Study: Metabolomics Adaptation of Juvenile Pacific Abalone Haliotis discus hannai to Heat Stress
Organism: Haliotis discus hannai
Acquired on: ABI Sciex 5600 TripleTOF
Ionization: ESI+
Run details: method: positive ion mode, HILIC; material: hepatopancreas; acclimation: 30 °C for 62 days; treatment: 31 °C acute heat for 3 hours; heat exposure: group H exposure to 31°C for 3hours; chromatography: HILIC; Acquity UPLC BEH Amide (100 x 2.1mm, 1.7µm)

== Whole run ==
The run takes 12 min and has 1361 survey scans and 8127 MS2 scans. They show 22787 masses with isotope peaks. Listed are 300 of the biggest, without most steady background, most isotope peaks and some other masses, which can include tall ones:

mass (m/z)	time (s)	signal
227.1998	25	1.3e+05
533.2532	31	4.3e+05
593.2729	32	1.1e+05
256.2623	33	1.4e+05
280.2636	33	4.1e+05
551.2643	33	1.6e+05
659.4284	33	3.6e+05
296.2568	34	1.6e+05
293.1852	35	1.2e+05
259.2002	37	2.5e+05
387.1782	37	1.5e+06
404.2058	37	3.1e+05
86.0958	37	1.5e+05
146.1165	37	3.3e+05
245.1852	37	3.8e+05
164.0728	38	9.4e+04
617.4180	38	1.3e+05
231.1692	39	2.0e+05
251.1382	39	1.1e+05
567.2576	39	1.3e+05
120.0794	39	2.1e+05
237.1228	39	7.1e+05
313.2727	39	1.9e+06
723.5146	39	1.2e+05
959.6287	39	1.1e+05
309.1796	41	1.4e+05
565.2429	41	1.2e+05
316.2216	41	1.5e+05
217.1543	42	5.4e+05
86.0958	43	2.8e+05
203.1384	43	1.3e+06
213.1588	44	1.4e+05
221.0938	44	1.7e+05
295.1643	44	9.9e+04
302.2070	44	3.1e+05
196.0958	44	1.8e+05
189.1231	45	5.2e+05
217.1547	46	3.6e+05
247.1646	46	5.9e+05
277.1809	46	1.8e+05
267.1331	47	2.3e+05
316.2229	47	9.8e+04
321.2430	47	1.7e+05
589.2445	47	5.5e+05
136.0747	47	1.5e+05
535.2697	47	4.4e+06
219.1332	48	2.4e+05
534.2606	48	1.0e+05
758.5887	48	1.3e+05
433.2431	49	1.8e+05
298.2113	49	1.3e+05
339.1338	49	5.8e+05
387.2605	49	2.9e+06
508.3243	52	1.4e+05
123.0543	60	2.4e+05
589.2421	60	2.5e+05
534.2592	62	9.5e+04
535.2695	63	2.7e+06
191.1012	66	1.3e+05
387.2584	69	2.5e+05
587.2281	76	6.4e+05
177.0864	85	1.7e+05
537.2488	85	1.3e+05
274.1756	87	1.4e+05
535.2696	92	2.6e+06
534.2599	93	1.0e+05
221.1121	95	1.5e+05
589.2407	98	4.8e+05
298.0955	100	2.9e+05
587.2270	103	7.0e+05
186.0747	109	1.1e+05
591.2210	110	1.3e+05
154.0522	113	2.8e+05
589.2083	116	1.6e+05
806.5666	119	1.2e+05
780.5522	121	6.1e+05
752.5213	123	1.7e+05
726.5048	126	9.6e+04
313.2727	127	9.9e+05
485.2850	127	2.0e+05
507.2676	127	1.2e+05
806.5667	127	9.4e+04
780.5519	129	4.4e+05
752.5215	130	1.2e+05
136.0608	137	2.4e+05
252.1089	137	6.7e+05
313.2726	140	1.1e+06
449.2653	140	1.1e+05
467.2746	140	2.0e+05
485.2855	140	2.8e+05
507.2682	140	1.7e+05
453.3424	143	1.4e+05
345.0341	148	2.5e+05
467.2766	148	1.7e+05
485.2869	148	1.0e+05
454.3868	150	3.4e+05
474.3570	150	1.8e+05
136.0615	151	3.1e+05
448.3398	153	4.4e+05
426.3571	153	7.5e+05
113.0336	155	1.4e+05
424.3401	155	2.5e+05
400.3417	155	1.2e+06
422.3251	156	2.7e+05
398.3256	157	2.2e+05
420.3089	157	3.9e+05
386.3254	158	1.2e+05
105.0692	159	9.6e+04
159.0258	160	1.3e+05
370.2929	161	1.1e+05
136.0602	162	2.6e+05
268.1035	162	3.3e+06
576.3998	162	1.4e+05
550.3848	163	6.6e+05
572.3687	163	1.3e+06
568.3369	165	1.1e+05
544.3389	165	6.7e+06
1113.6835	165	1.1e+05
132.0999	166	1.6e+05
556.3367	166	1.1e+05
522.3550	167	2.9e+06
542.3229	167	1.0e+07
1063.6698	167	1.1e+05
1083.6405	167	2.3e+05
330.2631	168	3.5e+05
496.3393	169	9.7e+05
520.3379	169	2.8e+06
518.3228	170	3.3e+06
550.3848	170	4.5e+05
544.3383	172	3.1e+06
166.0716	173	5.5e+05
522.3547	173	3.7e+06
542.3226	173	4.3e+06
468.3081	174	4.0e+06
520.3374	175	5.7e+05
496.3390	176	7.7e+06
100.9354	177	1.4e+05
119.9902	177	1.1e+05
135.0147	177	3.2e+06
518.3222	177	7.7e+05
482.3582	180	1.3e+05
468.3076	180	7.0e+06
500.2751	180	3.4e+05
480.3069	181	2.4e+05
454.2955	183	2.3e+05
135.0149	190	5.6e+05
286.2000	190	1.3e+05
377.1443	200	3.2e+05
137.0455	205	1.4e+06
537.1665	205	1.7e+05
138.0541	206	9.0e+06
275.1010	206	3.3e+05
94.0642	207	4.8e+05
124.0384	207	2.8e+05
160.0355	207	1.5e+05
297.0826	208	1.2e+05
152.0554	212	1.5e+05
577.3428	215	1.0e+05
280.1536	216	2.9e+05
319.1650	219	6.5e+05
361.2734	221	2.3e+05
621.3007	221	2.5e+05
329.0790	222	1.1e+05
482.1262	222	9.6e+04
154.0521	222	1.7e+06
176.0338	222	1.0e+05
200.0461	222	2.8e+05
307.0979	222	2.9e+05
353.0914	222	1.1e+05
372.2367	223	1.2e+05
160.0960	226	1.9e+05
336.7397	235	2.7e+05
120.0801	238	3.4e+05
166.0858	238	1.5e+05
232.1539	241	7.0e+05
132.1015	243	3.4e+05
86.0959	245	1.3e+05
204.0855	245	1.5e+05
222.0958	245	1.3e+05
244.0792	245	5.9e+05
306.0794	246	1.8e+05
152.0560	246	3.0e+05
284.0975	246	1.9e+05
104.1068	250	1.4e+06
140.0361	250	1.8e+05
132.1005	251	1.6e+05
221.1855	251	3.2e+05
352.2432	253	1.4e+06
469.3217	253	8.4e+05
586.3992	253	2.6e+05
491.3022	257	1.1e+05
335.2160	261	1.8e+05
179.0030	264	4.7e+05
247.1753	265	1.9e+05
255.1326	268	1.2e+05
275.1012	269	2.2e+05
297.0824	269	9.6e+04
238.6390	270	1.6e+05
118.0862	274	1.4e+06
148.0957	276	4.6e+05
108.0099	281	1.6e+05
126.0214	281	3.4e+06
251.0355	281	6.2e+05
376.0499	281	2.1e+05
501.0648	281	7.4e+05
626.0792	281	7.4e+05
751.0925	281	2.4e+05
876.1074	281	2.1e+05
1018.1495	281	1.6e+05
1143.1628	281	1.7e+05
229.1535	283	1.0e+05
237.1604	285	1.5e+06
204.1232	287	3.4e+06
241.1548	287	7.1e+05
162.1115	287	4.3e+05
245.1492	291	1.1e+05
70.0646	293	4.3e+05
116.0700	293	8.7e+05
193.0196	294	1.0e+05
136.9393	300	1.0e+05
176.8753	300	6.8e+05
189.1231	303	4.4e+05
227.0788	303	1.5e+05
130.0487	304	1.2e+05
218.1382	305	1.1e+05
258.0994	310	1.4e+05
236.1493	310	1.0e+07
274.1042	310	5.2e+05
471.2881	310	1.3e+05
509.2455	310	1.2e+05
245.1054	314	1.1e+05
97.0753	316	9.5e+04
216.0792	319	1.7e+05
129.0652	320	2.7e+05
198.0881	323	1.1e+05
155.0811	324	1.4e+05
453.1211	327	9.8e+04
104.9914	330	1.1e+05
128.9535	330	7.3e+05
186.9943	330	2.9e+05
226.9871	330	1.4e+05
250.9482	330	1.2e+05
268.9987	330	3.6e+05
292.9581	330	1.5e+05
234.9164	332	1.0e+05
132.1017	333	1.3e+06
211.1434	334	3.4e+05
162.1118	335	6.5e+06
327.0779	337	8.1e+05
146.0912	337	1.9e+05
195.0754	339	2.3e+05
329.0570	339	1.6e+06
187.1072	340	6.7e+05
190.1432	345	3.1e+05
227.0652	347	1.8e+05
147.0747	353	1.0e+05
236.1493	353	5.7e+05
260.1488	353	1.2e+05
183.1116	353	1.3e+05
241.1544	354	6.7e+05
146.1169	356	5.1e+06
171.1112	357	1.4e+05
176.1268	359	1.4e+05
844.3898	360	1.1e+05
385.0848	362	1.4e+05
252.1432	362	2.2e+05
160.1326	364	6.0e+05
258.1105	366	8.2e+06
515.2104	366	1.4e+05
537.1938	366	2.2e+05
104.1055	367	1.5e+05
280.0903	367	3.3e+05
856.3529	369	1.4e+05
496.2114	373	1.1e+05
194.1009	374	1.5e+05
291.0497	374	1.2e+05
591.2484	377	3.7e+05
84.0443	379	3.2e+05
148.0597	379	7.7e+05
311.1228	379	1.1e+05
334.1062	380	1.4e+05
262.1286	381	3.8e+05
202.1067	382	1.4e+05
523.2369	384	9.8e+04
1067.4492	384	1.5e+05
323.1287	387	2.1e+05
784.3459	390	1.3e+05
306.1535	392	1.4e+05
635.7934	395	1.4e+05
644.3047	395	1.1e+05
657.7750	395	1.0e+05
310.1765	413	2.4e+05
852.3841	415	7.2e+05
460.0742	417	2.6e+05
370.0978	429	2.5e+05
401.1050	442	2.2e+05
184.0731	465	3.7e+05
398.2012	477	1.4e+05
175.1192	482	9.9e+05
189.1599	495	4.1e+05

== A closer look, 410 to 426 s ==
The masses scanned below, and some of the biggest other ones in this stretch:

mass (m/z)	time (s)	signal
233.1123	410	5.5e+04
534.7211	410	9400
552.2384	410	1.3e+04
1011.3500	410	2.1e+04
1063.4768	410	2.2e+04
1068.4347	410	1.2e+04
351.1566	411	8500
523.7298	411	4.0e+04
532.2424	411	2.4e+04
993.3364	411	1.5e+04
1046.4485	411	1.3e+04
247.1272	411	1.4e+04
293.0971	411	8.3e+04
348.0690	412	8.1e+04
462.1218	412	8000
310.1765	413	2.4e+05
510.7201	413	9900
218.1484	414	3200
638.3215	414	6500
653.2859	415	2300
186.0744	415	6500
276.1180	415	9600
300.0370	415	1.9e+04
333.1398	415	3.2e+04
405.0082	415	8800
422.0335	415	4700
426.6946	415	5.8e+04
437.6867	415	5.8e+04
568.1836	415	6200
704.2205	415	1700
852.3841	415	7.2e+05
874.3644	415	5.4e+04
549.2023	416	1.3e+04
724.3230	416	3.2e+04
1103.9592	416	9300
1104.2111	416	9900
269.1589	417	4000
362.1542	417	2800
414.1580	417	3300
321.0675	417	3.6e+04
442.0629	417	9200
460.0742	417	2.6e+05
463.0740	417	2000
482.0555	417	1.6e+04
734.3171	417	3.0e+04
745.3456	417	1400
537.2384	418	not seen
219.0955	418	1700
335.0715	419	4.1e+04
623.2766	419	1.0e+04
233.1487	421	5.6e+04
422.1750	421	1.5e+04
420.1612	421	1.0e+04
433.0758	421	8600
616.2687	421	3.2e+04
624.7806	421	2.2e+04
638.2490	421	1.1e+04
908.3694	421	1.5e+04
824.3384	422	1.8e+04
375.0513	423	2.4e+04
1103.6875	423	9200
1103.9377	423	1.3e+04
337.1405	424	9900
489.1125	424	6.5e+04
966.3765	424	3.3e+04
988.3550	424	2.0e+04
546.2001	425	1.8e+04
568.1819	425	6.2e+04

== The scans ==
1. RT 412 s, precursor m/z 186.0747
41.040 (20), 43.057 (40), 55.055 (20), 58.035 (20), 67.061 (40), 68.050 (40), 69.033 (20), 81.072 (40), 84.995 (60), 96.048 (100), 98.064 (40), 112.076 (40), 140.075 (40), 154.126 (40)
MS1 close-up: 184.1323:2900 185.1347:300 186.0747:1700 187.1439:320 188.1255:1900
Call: Ion formula C8H12NO4+; adduct and structure open. A better scan would help confirm this. Much of the strong signal is not assigned to this ion.

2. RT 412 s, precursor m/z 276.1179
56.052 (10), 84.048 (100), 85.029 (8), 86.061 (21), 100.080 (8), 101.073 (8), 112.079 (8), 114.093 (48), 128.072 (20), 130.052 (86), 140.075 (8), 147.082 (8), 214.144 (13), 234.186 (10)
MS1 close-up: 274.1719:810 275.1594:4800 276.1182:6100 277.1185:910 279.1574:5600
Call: Ion formula C10H18N3O6+; adduct and structure open. Estimated probability 0.99. Likely class: Carboxylic acids and derivatives.
Peaks: 130.052 C5H8NO3+ loss of C5H10N2O3; 128.072 C6H10NO2+ loss of C4H8N2O4; 114.093 C6H12NO+ loss of C4H6N2O5; 101.073 C4H9N2O+ loss of C6H9NO5; 86.061 C4H8NO+ loss of C6H10N2O5; 85.029 C4H5O2+ loss of C6H13N3O4

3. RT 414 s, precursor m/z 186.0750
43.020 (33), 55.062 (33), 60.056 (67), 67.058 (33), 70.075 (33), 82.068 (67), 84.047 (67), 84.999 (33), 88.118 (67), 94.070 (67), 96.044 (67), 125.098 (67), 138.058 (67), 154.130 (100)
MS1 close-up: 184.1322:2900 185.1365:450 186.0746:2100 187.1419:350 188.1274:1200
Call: Ion formula probably C8H12NO4+. Much of the strong signal is not assigned to this ion.

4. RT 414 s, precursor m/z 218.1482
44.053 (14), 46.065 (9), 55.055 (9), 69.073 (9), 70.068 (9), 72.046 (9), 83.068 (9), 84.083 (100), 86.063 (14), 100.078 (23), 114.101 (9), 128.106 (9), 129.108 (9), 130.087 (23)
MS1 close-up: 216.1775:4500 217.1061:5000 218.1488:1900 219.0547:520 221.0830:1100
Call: Low-mass fragments fit 46.065 C2H8N+. No formula scored well. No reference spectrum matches.

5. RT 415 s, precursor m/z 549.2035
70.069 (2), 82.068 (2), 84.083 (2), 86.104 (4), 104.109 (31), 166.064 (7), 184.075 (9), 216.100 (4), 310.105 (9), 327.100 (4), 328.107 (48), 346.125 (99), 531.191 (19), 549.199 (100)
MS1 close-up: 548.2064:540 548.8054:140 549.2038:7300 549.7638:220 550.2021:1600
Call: Low-mass fragments fit 104.109 C5H14NO+. Commonly read as 104.109 (choline), though other structures fit. Formula candidates: C26H33N2O11+ 0.17. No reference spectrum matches.

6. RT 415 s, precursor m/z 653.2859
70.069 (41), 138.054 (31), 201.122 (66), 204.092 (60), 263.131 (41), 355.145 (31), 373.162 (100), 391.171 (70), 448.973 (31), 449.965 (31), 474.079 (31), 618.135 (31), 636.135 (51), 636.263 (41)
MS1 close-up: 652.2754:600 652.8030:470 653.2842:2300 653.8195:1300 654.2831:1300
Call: Precursor ion composition C36H40F3N2O6+; no structure assigned.
Peaks: 636.263 C36H37F3NO6+ loss of NH3; 138.054 C5H7F3N+

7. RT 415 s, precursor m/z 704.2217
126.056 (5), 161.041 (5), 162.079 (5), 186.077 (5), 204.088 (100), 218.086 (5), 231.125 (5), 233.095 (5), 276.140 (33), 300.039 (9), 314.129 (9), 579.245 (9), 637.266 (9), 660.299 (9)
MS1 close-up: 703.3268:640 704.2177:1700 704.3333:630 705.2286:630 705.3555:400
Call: Ion formula probably C24H43NNaO21+. Another ion of the same compound would help confirm this. Estimated probability 0.81.
Peaks: 300.039 C11H10NO9+; 231.125 C11H19O5+; 204.088 C8H14NO5+; 162.079 C6H12NO4+; 126.056 C6H8NO2+

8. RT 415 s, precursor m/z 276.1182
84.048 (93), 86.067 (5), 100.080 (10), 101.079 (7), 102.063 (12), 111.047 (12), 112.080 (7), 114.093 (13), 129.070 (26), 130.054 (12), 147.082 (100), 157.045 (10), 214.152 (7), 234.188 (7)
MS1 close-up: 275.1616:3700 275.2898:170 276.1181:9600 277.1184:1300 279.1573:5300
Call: Ion formula C10H18N3O6+; adduct and structure open. Much of the strong signal is not assigned to this ion.

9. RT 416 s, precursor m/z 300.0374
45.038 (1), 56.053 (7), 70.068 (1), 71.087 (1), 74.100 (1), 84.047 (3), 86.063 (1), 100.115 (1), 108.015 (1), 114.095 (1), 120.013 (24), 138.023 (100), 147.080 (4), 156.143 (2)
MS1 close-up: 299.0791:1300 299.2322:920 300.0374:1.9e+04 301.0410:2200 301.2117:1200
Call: Formula candidates: C8H14NO9S+ 0.21; C8H16NO7P2+ 0.10. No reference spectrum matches.

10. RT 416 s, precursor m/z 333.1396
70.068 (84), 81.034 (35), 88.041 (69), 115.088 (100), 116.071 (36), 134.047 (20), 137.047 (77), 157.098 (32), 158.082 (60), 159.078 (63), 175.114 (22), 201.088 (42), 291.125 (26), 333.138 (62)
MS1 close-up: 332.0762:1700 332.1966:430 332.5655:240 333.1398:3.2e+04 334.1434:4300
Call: Low-mass fragments fit 116.071 C5H10NO2+, 115.088 C5H11N2O+, 88.041 C3H6NO2+. No formula scored well. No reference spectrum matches.

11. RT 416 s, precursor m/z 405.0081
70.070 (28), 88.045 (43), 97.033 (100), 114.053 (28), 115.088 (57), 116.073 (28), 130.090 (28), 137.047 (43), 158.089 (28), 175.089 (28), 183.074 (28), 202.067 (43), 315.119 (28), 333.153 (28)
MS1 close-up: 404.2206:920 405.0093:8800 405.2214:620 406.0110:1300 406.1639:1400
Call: Ion formula probably C9H15N2O12P2+.

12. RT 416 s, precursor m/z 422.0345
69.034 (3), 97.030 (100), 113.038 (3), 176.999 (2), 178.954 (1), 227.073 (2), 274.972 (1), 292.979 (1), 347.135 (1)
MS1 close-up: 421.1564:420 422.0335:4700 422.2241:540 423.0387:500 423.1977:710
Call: Likely Uridine 5'-diphosphate, O=c1ccn(C2OC(COP(=O)(O)OP(=O)(O)O)C(O)C2O)c(=O)[nH]1 (C9H14N2O12P2, [M+NH4]+). Estimated probability 0.88.
Peaks: 97.030 C5H5O2+
Structure candidates for C9H14N2O12P2 [M+NH4]+, most likely first: 0.88 Uridine 5'-diphosphate, O=c1ccn(C2OC(COP(=O)(O)OP(=O)(O)O)C(O)C2O)c(=O)[nH]1; 0.12 other

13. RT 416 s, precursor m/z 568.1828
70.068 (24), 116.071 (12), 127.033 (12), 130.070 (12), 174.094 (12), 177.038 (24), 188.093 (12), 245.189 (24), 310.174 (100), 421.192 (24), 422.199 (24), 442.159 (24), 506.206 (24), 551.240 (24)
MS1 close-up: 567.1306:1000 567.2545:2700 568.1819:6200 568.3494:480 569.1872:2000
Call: Low-mass fragments fit 116.071 C5H10NO2+. No formula scored well. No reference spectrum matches.

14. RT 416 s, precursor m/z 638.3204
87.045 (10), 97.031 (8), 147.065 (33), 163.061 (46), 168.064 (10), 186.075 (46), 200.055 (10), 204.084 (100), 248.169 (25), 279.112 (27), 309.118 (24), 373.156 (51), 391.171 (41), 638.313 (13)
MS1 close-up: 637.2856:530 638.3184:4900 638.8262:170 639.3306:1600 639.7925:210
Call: Low-mass fragments fit 87.045 C4H7O2+. No formula scored well. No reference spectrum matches.

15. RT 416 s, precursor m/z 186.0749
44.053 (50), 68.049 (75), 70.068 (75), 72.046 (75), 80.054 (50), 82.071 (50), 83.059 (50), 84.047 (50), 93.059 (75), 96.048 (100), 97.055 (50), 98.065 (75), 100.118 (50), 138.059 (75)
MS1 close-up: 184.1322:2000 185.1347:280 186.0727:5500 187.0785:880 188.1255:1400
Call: Ion formula C8H12NO4+; adduct and structure open. Much of the strong signal is not assigned to this ion.

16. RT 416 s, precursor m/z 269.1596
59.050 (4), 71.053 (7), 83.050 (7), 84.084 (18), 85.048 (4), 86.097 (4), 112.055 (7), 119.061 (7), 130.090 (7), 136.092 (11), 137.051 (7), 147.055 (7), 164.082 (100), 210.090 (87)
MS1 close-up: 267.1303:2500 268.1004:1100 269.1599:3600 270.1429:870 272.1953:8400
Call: Losses from the precursor: C3H9N to 210.090. Formula candidates: C12H21N4O3+ 0.16. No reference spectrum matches.

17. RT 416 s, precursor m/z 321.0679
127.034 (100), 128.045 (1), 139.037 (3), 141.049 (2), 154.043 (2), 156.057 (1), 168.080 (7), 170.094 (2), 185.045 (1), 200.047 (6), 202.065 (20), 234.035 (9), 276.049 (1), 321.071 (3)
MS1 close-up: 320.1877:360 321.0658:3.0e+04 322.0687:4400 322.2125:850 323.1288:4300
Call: Ion C10H17N4O4S2+, likely [M+H]+ of C10H16N4O4S2; structure open. Estimated probability 0.90. Likely class: Carboxylic acids and derivatives.
Peaks: 321.071 C10H17N4O4S2+ precursor; 234.035 C10H8N3O2S+; 202.065 C7H12N3O2S+ loss of C3H5NO2S; 168.080 C4H14N3O2S+ loss of C6H3NO2S; 127.034 C5H7N2S+ loss of C5H10N2O4S
Structure candidates for C10H16N4O4S2 [M+H]+, most likely first: 0.21 Cn1cnc(SSCC(N)C(=O)O)c1CC(N)C(=O)O (in silico); 0.79 other

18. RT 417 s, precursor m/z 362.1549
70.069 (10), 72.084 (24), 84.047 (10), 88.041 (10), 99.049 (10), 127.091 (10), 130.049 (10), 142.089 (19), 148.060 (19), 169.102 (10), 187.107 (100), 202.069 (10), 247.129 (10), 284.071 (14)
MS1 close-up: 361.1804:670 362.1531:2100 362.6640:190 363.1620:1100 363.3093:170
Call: Ion formula probably C14H24N3O8+. Estimated probability 0.58.
Peaks: 247.129 C10H19N2O5+ loss of C4H5NO3; 202.069 C3H12N3O7+ loss of C11H12O; 187.107 C8H15N2O3+ loss of C6H9NO5; 169.102 C13H13+; 148.060 C5H10NO4+; 88.041 C3H6NO2+
Structure candidates for C14H23N3O8 [M+H]+, most likely first: 0.21 Asp-Val-Glu, CC(C)C(NC(=O)C(N)CC(=O)O)C(=O)NC(CCC(=O)O)C(=O)O; 0.16 Val-Asp-Glu, CC(C)C(N)C(=O)NC(CC(=O)O)C(=O)NC(CCC(=O)O)C(=O)O; 0.63 other

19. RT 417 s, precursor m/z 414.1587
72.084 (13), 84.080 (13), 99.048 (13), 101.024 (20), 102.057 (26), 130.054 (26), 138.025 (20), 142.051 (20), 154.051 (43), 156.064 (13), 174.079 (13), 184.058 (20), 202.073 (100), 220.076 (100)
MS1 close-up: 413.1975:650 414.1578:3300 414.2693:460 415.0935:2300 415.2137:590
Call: Low-mass fragments fit 102.057 C4H8NO2+, 84.080 C5H10N+. No formula scored well. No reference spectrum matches.

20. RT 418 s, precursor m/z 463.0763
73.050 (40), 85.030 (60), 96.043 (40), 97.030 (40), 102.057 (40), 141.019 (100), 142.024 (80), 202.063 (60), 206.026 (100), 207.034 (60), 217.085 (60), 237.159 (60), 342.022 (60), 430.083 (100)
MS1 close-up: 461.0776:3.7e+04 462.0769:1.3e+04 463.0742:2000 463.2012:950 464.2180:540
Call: Low-mass fragments fit 102.057 C4H8NO2+, 85.030 C4H5O2+. No formula scored well. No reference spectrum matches.

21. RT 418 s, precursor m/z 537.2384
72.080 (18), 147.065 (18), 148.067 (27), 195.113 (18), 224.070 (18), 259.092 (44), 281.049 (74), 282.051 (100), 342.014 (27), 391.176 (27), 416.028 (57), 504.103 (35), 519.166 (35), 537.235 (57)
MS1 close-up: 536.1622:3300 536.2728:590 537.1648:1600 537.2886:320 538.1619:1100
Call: Low-mass fragments fit 72.080 C4H10N+. No formula scored well. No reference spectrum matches.

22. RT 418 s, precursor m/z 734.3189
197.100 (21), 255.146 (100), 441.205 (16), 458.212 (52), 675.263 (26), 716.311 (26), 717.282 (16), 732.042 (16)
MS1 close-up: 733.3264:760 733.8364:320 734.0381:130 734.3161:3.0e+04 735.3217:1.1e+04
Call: No formula scored well. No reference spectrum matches.

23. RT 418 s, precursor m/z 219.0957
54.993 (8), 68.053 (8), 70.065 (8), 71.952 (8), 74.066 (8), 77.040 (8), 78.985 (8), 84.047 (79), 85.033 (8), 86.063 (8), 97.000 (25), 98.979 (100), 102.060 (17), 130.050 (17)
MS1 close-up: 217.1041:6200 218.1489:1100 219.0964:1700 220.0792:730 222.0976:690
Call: Low-mass fragments fit 70.065 C4H8N+. No formula scored well. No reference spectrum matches.

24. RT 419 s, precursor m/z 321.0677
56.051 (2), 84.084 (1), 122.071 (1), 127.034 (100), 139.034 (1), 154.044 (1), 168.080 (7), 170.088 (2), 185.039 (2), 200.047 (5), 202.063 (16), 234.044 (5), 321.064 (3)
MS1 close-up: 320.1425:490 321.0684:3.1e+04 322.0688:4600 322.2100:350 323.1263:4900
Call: Ion C10H17N4O4S2+, likely [M+H]+ of C10H16N4O4S2; structure open. Estimated probability 0.90. Likely class: Carboxylic acids and derivatives.
Peaks: 202.063 C10H8N3O2+; 168.080 C4H14N3O2S+ loss of C6H3NO2S; 127.034 C5H7N2S+ loss of C5H10N2O4S
Structure candidates for C10H16N4O4S2 [M+H]+, most likely first: 0.21 Cn1cnc(SSCC(N)C(=O)O)c1CC(N)C(=O)O (in silico); 0.79 other

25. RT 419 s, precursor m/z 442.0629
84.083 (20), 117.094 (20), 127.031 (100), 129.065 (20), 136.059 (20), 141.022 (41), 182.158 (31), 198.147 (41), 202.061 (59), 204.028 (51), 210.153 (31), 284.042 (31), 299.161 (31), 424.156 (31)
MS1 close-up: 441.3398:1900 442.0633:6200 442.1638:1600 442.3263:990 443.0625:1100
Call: Low-mass fragments fit 84.083 C5H10N+. Commonly read as 84.083 (lysine or pipecolate immonium), though other structures fit. No formula scored well. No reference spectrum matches.

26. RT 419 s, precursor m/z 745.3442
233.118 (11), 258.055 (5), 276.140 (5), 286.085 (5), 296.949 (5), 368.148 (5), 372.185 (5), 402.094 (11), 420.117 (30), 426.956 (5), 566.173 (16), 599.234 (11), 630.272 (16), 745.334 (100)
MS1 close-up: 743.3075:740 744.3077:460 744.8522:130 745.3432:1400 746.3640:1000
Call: No formula scored well. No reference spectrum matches.

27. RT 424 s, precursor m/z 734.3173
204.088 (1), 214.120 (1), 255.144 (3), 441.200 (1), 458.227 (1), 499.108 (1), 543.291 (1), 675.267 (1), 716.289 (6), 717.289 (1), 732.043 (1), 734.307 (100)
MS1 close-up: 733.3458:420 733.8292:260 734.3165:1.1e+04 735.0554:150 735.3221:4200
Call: No formula scored well. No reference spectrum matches.

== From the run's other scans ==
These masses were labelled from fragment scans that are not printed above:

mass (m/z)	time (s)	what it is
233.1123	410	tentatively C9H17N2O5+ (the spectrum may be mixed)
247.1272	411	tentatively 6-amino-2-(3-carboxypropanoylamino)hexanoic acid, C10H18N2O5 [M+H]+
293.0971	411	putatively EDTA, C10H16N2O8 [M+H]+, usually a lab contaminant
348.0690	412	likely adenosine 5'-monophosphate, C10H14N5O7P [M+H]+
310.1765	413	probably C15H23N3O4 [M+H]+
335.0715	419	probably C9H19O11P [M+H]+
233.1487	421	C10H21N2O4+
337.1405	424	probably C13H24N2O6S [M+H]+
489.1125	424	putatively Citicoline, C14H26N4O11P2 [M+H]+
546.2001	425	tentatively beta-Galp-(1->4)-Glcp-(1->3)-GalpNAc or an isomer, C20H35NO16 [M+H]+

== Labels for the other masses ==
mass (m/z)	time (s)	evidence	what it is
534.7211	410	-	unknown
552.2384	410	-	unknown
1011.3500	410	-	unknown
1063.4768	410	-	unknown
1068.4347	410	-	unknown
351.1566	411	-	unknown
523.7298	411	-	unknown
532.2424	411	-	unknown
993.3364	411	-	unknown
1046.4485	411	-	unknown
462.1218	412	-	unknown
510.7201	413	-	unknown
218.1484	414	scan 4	unknown
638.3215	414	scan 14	unknown
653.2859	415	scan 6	C36H40F3N2O6+
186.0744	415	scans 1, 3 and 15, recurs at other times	probably C8H12NO4+ (the spectrum may be mixed) (perhaps background, or a peak's tail)
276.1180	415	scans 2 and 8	C10H18N3O6+
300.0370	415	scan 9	unknown
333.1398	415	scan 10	unknown
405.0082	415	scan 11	tentatively C9H15N2O12P2+
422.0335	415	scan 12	likely Uridine 5'-diphosphate, C9H14N2O12P2 [M+NH4]+
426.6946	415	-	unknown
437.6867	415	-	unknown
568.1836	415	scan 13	unknown
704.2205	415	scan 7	tentatively C24H43NNaO21+
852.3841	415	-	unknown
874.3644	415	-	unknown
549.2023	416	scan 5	unknown
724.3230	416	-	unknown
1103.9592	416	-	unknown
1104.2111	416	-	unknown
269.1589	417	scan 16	unknown
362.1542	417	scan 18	tentatively C14H24N3O8+
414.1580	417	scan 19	unknown
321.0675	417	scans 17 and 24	probably C10H16N4O4S2 [M+H]+
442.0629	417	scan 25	unknown
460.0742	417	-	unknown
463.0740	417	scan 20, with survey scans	probably an isotope peak of 460.0742
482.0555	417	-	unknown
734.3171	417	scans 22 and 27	unknown
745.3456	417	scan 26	unknown
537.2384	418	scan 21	unknown
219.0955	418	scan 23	unknown
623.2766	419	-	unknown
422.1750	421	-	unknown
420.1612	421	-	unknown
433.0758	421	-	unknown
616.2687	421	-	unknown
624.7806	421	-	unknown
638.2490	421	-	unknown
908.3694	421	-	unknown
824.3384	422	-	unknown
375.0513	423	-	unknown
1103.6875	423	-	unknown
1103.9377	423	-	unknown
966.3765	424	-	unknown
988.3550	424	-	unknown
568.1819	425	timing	probably [M+Na]+ of the molecule that gives 546.2001 (tentatively beta-Galp-(1->4)-Glcp-(1->3)-GalpNAc or an isomer)

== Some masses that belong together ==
- At 425 s, 2 masses probably come from one molecule, tentatively beta-Galp-(1->4)-Glcp-(1->3)-GalpNAc or an isomer (C20H35NO16): 546.2001 [M+H]+ and 568.1819 [M+Na]+.